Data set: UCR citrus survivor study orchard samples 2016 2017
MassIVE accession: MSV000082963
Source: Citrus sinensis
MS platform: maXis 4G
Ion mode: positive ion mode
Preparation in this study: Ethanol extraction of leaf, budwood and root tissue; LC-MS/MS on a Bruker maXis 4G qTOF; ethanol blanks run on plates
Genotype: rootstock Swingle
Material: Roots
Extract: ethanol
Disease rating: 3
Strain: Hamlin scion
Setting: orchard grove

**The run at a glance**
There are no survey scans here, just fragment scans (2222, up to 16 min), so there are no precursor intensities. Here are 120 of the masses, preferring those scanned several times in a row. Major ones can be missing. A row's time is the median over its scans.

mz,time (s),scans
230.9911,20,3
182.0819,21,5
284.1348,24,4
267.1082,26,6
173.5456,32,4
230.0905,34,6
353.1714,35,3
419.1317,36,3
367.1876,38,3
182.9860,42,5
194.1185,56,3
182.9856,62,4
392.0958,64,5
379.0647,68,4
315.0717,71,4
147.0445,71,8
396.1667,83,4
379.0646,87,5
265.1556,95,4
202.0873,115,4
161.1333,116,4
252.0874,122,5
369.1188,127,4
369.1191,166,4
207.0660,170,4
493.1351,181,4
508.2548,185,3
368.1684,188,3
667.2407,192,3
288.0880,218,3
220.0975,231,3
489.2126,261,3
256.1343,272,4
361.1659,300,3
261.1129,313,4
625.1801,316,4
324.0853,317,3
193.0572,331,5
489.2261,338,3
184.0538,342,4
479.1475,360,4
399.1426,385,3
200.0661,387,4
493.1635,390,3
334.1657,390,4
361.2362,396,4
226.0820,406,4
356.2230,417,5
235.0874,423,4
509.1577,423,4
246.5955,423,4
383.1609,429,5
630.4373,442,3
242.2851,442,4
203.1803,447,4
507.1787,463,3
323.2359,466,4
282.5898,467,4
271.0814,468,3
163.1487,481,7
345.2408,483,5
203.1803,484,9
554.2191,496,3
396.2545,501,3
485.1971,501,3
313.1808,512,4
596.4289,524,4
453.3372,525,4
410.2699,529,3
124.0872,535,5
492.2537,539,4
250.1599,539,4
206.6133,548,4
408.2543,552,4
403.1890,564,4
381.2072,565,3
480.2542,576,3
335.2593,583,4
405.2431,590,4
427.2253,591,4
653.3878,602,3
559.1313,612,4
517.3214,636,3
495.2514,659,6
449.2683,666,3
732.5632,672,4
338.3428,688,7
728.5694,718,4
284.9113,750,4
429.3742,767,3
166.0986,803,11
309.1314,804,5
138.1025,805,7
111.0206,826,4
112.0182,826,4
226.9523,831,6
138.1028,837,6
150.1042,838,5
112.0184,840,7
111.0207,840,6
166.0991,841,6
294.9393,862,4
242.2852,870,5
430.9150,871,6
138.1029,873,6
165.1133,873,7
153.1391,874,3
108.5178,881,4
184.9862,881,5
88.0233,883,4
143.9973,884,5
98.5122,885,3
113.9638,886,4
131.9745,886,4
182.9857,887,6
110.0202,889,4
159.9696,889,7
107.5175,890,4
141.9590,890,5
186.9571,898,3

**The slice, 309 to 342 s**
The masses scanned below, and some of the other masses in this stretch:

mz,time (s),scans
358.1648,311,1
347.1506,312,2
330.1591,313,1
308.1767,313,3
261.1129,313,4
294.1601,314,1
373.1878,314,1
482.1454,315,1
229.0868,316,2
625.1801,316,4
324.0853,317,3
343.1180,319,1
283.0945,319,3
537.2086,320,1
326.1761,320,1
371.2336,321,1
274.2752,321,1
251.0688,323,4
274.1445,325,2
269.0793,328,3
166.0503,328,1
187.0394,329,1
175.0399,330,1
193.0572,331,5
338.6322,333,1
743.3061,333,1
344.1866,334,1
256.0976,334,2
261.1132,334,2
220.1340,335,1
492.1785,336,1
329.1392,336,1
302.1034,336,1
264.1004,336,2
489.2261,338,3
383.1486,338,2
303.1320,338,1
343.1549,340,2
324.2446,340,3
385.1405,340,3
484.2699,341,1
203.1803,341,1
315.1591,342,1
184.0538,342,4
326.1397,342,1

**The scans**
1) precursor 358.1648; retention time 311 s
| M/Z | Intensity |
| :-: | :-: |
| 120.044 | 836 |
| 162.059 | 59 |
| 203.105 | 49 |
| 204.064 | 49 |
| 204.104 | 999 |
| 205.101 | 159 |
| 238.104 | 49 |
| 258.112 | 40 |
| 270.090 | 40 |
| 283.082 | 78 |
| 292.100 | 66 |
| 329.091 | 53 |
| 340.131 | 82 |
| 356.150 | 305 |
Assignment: Ion formula C20H24NO5+; adduct and structure open.

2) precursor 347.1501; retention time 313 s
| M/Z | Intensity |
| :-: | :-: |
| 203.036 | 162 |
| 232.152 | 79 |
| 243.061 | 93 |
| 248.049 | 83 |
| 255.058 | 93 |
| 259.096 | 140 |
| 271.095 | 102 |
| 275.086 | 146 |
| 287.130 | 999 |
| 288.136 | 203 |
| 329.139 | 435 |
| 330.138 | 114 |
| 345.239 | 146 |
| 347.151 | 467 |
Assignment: Tentative composition C19H23O6+. A better scan would help confirm this.

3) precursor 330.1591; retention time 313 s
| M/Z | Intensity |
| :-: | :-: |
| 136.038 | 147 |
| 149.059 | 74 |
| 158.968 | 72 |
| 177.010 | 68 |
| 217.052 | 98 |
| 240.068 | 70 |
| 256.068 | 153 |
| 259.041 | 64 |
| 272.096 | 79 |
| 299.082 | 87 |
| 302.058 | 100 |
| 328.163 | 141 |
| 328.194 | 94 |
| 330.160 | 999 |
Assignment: Ion formula C19H21N3NaO+; adduct and structure open. This ion alone may not settle the call.

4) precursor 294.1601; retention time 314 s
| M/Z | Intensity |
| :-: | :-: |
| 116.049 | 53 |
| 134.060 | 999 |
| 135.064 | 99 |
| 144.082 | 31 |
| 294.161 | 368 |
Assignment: Ion C18H20N3O+, likely [M+H]+ of C18H19N3O; structure open. A better scan would help confirm this.
Assigned peaks: m/z 116.049 C8H6N+; m/z 134.060 C8H8NO+; m/z 294.161 C18H20N3O+ (precursor)
Candidates for C18H19N3O [M+H]+, with the chance of each: N-[2-(1H-indol-3-yl)ethyl]-2-(methylamino)benzamide, CNc1ccccc1C(=O)NCCc1c[nH]c2ccccc12: 0.22; not listed: 0.78

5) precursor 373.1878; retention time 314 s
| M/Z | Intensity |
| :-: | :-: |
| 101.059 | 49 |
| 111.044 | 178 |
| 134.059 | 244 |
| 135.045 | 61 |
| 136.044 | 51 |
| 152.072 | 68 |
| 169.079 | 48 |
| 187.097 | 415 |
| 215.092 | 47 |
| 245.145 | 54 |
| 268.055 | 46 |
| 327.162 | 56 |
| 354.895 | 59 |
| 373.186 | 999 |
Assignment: Ion formula C18H29O8+; adduct and structure open. A better scan would help confirm this.

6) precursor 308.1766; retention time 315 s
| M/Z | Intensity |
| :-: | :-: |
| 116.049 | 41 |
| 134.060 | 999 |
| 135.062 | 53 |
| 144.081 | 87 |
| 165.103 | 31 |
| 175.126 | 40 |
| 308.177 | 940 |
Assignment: Likely Evodiamide, CNc1ccccc1C(=O)N(C)CCc1c[nH]c2ccccc12 (C19H21N3O, [M+H]+).
Assigned peaks: m/z 116.049 C8H6N+ (piece *c1c[nH]c2ccccc12); m/z 134.060 C8H8NO+ (piece *C(=O)c1ccccc1NC); m/z 144.081 C10H10N+ (piece *CCc1c[nH]c2ccccc12); m/z 308.177 C19H22N3O+ (precursor)
Candidates for C19H21N3O [M+H]+, with the chance of each: Evodiamide, CNc1ccccc1C(=O)N(C)CCc1c[nH]c2ccccc12: 0.74; not listed: 0.26

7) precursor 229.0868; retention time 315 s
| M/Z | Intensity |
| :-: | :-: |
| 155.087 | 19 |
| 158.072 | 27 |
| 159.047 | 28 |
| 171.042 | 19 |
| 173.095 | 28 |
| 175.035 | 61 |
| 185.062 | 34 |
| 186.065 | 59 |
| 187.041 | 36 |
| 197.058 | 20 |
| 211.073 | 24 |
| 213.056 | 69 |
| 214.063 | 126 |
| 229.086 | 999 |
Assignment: Ion C14H13O3+, likely [M+H]+ of C14H12O3; structure open.

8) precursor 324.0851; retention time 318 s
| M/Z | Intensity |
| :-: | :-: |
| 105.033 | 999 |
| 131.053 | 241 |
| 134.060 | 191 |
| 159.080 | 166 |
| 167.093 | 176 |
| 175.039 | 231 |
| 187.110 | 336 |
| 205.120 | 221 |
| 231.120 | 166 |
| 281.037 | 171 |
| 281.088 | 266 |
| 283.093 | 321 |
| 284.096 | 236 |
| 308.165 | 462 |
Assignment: Ion formula C16H15NNaO5+; adduct and structure open. This ion alone may not settle the call.

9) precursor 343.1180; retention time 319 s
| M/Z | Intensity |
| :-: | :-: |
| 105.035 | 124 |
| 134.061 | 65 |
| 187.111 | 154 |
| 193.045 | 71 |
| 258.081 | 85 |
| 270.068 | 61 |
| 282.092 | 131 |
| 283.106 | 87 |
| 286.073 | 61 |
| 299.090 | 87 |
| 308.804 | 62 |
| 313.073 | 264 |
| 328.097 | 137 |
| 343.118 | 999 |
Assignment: Tentative composition C19H19O6+.

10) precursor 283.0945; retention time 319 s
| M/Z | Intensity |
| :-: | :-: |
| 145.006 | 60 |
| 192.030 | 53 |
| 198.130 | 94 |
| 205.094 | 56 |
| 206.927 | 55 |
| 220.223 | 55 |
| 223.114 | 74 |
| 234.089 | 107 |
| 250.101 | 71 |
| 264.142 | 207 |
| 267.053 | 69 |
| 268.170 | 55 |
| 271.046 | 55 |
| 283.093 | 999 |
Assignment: Ion formula C15H16NaO4+; adduct and structure open. This ion alone may not settle the call.

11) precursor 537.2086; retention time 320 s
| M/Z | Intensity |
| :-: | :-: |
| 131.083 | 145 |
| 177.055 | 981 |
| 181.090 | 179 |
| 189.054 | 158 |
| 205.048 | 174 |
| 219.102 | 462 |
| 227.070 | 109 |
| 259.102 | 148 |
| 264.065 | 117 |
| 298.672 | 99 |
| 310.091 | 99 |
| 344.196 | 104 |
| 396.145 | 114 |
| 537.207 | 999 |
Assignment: Ion C30H33O9+, likely [M+H]+ of C30H32O9; structure open. A better scan would help confirm this.
Assigned peaks: m/z 177.055 C10H9O3+; m/z 189.054 C11H9O3+; m/z 205.048 C11H9O4+; m/z 219.102 C13H15O3+; m/z 227.070 C14H11O3+; m/z 259.102 C8H19O9+; m/z 537.207 C30H33O9+ (precursor)
Candidates for C30H32O9 [M+H]+, with the chance of each: 9-O-Feruloyllariciresinol, COc1cc(C=CC(=O)OCC2C(Cc3ccc(O)c(OC)c3)COC2c2ccc(O)c(OC)c2)ccc1O: 0.36; COc1cc(C=CC(=O)OCC2C(CO)Cc3cc(OC)c(O)cc3C2c2ccc(O)c(OC)c2)ccc1O: 0.09; not listed: 0.55

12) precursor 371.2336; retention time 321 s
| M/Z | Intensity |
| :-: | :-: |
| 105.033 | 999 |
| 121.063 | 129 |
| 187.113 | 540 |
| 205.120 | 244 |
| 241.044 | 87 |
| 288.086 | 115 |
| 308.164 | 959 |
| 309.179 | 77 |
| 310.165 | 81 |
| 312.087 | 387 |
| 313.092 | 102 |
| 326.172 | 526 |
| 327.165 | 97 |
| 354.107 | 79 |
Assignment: Tentative composition C22H31N2O3+. A better scan would help confirm this.
Assigned peaks: m/z 105.033 C7H5O+; m/z 121.063 C8H9O+; m/z 187.113 C13H15O+; m/z 308.164 C20H22NO2+; m/z 326.172 C20H24NO3+ (loss of C2H7N)

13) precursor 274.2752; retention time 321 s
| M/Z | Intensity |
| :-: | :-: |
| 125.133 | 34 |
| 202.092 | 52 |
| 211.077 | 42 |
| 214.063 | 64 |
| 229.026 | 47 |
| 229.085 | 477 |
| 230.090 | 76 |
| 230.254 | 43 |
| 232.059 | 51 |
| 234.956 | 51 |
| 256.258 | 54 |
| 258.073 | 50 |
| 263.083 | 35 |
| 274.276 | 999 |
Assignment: Tentative composition C16H36NO2+. A better scan would help confirm this.

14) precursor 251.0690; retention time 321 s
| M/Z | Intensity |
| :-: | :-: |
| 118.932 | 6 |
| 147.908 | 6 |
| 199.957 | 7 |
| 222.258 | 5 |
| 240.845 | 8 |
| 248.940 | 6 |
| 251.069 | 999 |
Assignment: Tentative composition C14H12NaO3+. A better scan would help confirm this.

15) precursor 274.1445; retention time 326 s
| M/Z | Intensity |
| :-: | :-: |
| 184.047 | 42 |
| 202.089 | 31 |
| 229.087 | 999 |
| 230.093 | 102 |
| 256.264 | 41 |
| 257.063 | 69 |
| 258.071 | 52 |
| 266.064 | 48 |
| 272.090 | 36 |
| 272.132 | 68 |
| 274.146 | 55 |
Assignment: Tentative composition C16H20NO3+. A better scan would help confirm this.
Assigned peaks: m/z 229.087 C14H13O3+ (loss of C2H7N); m/z 274.146 C16H20NO3+ (precursor)

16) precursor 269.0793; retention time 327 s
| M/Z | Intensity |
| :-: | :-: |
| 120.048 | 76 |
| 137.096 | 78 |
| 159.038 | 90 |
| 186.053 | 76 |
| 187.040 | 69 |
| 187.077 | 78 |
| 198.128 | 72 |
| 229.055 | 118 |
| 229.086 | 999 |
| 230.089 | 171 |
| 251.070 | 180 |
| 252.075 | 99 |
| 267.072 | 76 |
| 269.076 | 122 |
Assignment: Tentative composition C14H14NaO4+. A better scan would help confirm this.
Assigned peaks: m/z 187.040 C11H7O3+ (loss of C3H7NaO); m/z 187.077 C12H11O2+ (loss of C2H3NaO2); m/z 229.086 C14H13O3+ (loss of HNaO); m/z 269.076 C14H14NaO4+ (precursor)

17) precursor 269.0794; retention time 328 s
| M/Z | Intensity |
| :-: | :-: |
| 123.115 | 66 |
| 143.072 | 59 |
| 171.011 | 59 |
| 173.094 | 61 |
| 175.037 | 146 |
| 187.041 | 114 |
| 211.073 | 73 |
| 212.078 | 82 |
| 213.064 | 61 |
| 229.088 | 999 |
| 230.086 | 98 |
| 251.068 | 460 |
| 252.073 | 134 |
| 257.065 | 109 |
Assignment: Tentative composition C14H14NaO4+. A better scan would help confirm this.

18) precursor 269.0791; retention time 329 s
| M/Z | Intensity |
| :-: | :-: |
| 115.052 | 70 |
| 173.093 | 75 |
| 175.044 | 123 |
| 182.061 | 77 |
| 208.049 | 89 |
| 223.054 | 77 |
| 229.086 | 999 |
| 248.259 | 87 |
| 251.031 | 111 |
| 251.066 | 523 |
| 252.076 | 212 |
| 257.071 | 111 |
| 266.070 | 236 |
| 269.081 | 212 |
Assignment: Tentative composition C14H14NaO4+. A better scan would help confirm this.
Assigned peaks: m/z 229.086 C14H13O3+ (loss of HNaO); m/z 251.066 C14H12NaO3+ (loss of H2O); m/z 269.081 C14H14NaO4+ (precursor)

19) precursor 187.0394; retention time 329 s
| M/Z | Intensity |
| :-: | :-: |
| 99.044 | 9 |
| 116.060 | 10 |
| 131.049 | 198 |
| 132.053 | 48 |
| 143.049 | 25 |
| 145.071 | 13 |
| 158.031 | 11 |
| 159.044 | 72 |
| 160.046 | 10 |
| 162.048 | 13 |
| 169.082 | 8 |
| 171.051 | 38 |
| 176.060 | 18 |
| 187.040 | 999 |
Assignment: Ion C11H7O3+, likely [M+H]+ of C11H6O3; structure open. Class: Coumarins and derivatives. A better scan would help confirm this.
Assigned peaks: m/z 131.049 C9H7O+ (loss of C2O2); m/z 143.049 C10H7O+ (loss of CO2); m/z 159.044 C10H7O2+ (loss of CO); m/z 187.040 C11H7O3+ (precursor)
Candidates for C11H6O3 [M+H]+, with the chance of each: Psoralen, O=c1ccc2cc3ccoc3cc2o1: 0.16; O=c1cc2ccoc3ccoc(c1)c23: 0.07; 4-hydroxycyclopenta[f][1]benzofuran-5-one, O=C1C=Cc2cc3occc3c(O)c21: 0.07; angelicin, O=c1ccc2ccc3occc3c2o1: 0.07; Bakuchicin, O=c1ccc2c(ccc3ccoc32)o1: 0.04; not listed: 0.59

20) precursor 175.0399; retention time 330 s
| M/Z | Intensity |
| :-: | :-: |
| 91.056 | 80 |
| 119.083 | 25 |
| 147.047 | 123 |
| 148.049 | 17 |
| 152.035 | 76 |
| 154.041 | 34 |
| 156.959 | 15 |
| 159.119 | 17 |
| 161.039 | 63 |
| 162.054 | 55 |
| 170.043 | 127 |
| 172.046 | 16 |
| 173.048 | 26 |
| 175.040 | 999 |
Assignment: Ion formula C10H7O3+; adduct and structure open. A better scan would help confirm this.

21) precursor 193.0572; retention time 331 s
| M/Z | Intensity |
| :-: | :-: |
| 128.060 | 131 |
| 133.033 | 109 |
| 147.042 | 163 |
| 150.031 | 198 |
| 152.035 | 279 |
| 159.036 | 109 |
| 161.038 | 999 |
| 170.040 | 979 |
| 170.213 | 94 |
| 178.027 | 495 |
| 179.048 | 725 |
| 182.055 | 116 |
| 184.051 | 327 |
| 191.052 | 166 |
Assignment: Reads as calcium adduct ion (CaC6H17O2S+).

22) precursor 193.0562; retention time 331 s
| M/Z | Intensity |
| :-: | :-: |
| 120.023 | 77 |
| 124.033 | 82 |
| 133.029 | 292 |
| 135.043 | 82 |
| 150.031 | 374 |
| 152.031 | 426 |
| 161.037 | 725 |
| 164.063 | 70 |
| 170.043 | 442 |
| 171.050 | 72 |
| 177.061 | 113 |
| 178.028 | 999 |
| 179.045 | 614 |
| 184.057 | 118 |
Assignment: Reads as calcium adduct ion (CaC6H17O2S+).

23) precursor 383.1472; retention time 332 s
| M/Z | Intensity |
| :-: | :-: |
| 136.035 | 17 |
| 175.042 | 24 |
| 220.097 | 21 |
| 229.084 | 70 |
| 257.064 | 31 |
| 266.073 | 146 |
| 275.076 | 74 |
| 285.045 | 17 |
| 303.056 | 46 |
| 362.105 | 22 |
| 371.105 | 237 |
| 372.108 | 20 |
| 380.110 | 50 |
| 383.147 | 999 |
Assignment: Tentative composition C20H24NaO6+. A better scan would help confirm this.

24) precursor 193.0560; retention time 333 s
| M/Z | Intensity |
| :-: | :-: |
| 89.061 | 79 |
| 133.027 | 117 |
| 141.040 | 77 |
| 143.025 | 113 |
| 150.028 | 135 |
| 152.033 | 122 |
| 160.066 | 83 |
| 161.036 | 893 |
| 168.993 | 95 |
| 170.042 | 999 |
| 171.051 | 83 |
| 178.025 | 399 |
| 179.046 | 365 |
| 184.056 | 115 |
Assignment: Reads as calcium adduct ion (CaC6H17O2S+).

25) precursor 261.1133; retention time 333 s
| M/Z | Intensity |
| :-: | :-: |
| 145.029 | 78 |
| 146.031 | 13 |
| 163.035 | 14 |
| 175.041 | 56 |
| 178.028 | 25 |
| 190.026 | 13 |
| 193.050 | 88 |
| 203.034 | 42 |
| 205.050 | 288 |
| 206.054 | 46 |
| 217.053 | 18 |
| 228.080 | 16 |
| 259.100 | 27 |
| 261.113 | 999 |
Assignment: Ion C15H17O4+, likely [M+H]+ of C15H16O4; structure open. A better scan would help confirm this.
Assigned peaks: m/z 145.029 C9H5O2+; m/z 193.050 C10H9O4+ (loss of C5H8); m/z 203.034 C11H7O4+ (loss of C4H10); m/z 205.050 C11H9O4+ (loss of C4H8); m/z 261.113 C15H17O4+ (precursor)

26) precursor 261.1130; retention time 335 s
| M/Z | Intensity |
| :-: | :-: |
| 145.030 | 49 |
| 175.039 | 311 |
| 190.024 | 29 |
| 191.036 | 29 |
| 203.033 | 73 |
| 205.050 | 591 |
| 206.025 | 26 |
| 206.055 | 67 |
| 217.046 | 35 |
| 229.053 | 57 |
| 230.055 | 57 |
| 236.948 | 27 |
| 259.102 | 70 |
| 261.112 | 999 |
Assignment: Ion C15H17O4+, likely [M+H]+ of C15H16O4; structure open. A better scan would help confirm this.
Assigned peaks: m/z 175.039 C10H7O3+ (loss of C5H10O); m/z 203.033 C11H7O4+ (loss of C4H10); m/z 205.050 C11H9O4+ (loss of C4H8); m/z 261.112 C15H17O4+ (precursor)

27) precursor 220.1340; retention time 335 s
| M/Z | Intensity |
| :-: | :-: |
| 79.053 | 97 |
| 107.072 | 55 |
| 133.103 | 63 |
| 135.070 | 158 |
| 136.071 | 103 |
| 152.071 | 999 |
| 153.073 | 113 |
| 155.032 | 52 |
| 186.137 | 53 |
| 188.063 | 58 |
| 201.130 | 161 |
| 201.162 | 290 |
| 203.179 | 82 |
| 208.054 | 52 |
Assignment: Tentative composition C13H18NO2+.
Assigned peaks: m/z 79.053 C6H7+; m/z 152.071 C8H10NO2+ (loss of C5H8)

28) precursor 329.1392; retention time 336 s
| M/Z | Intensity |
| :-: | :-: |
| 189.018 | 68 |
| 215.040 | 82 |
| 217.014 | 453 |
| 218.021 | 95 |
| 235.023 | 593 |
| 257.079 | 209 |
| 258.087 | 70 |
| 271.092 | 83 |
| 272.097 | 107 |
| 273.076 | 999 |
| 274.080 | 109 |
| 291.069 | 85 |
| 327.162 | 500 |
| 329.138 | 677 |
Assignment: Tentative composition C19H21O5+.
Assigned peaks: m/z 257.079 C15H13O4+ (loss of C4H8O); m/z 273.076 C15H13O5+ (loss of C4H8); m/z 329.138 C19H21O5+ (precursor)

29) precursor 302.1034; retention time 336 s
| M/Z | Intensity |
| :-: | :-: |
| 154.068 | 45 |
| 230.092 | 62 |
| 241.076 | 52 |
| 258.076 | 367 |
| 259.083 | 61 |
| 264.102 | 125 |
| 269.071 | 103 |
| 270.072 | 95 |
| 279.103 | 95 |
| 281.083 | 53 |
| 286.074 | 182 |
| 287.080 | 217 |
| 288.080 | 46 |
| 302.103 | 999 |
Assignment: Tentative composition C17H12N5O+.
Assigned peaks: m/z 258.076 C15H8N5+ (loss of C2H4O); m/z 302.103 C17H12N5O+ (precursor)

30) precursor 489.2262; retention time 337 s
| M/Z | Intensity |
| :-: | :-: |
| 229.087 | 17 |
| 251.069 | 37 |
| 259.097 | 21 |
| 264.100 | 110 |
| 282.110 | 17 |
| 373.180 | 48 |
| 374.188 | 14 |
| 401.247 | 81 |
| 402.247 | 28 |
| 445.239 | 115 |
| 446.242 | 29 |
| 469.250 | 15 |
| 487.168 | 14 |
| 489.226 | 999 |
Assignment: Ion C28H34NaO6+, likely [M+Na]+ of C28H34O6; structure open. A better scan would help confirm this.
Assigned peaks: m/z 229.087 C14H13O3+; m/z 259.097 C15H15O4+; m/z 489.226 C28H34NaO6+ (precursor)

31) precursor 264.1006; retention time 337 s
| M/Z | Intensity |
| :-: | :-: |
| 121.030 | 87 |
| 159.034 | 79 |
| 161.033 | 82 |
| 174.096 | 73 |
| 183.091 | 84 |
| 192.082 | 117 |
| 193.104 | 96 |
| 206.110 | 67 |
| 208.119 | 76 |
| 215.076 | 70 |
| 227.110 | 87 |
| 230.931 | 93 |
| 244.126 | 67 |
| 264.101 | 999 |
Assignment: Tentative composition C15H15NNaO2+. This ion alone may not settle the call.

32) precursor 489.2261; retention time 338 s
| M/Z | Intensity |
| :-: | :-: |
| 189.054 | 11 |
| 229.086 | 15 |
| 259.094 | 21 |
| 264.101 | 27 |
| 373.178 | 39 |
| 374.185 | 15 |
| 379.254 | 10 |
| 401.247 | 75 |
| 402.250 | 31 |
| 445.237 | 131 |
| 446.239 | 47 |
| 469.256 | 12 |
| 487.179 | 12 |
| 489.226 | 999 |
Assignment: Ion C28H34NaO6+, likely [M+Na]+ of C28H34O6; structure open.
Assigned peaks: m/z 189.054 C11H9O3+; m/z 229.086 C14H13O3+; m/z 445.237 C27H34NaO4+ (loss of CO2); m/z 489.226 C28H34NaO6+ (precursor)

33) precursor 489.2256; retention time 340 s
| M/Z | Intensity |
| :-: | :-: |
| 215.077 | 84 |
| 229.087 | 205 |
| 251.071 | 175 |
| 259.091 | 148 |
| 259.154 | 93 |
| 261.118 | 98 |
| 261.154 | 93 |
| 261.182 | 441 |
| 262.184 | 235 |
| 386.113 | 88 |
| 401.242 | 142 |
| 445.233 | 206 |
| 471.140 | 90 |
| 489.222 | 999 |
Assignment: Ion formula C28H34NaO6+; adduct and structure open. A better scan would help confirm this.

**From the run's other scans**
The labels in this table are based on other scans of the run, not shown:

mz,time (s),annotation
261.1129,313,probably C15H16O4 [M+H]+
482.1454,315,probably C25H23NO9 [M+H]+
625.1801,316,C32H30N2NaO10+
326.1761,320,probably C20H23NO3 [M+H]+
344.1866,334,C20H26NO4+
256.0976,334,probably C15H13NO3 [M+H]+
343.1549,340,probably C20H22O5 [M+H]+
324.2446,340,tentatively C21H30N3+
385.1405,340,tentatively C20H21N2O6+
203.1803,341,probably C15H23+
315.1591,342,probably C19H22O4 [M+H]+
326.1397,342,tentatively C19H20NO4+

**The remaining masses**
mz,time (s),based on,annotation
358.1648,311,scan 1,probably C20H24NO5+
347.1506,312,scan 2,tentatively C19H23O6+
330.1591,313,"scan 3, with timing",probably [M+Na]+ of the molecule that gives 308.1767 (likely Evodiamide)
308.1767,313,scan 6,"likely Evodiamide, C19H21N3O [M+H]+"
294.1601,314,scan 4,probably C18H19N3O [M+H]+
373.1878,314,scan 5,probably C18H29O8+
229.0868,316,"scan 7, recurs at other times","probably C14H12O3 [M+H]+ (perhaps background, or a peak's tail)"
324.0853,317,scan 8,probably C16H15NNaO5+
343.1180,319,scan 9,tentatively C19H19O6+
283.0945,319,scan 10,probably C15H16NaO4+
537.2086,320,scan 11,probably C30H32O9 [M+H]+
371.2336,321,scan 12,tentatively C22H31N2O3+
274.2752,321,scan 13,tentatively C16H36NO2+
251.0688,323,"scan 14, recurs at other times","tentatively C14H12NaO3+ (perhaps background, or a peak's tail)"
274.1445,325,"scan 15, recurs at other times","tentatively C16H20NO3+ (perhaps background, or a peak's tail)"
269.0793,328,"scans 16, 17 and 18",tentatively C14H14NaO4+
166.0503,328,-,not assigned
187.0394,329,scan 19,probably C11H6O3 [M+H]+
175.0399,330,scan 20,probably C10H7O3+
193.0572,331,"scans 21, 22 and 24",probably a calcium adduct ion
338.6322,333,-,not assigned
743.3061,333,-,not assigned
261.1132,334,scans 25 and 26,probably C15H16O4 [M+H]+
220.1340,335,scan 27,tentatively C13H18NO2+
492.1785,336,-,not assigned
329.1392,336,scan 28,tentatively C19H21O5+
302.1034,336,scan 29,tentatively C17H12N5O+
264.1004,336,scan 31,tentatively C15H15NNaO2+
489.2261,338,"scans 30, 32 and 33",probably C28H34O6 [M+Na]+
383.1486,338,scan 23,tentatively C20H24NaO6+
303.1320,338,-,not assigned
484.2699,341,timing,probably [M+NH4]+ of the molecule that gives 489.2261 (C28H34O6)
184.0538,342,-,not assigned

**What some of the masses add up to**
- At 313 s, 2 masses probably come from one molecule, likely Evodiamide (C19H21N3O): 308.1767 [M+H]+ and 330.1591 [M+Na]+.
- At 338 s, 2 masses probably come from one molecule, C28H34O6: 489.2261 [M+Na]+ and 484.2699 [M+NH4]+.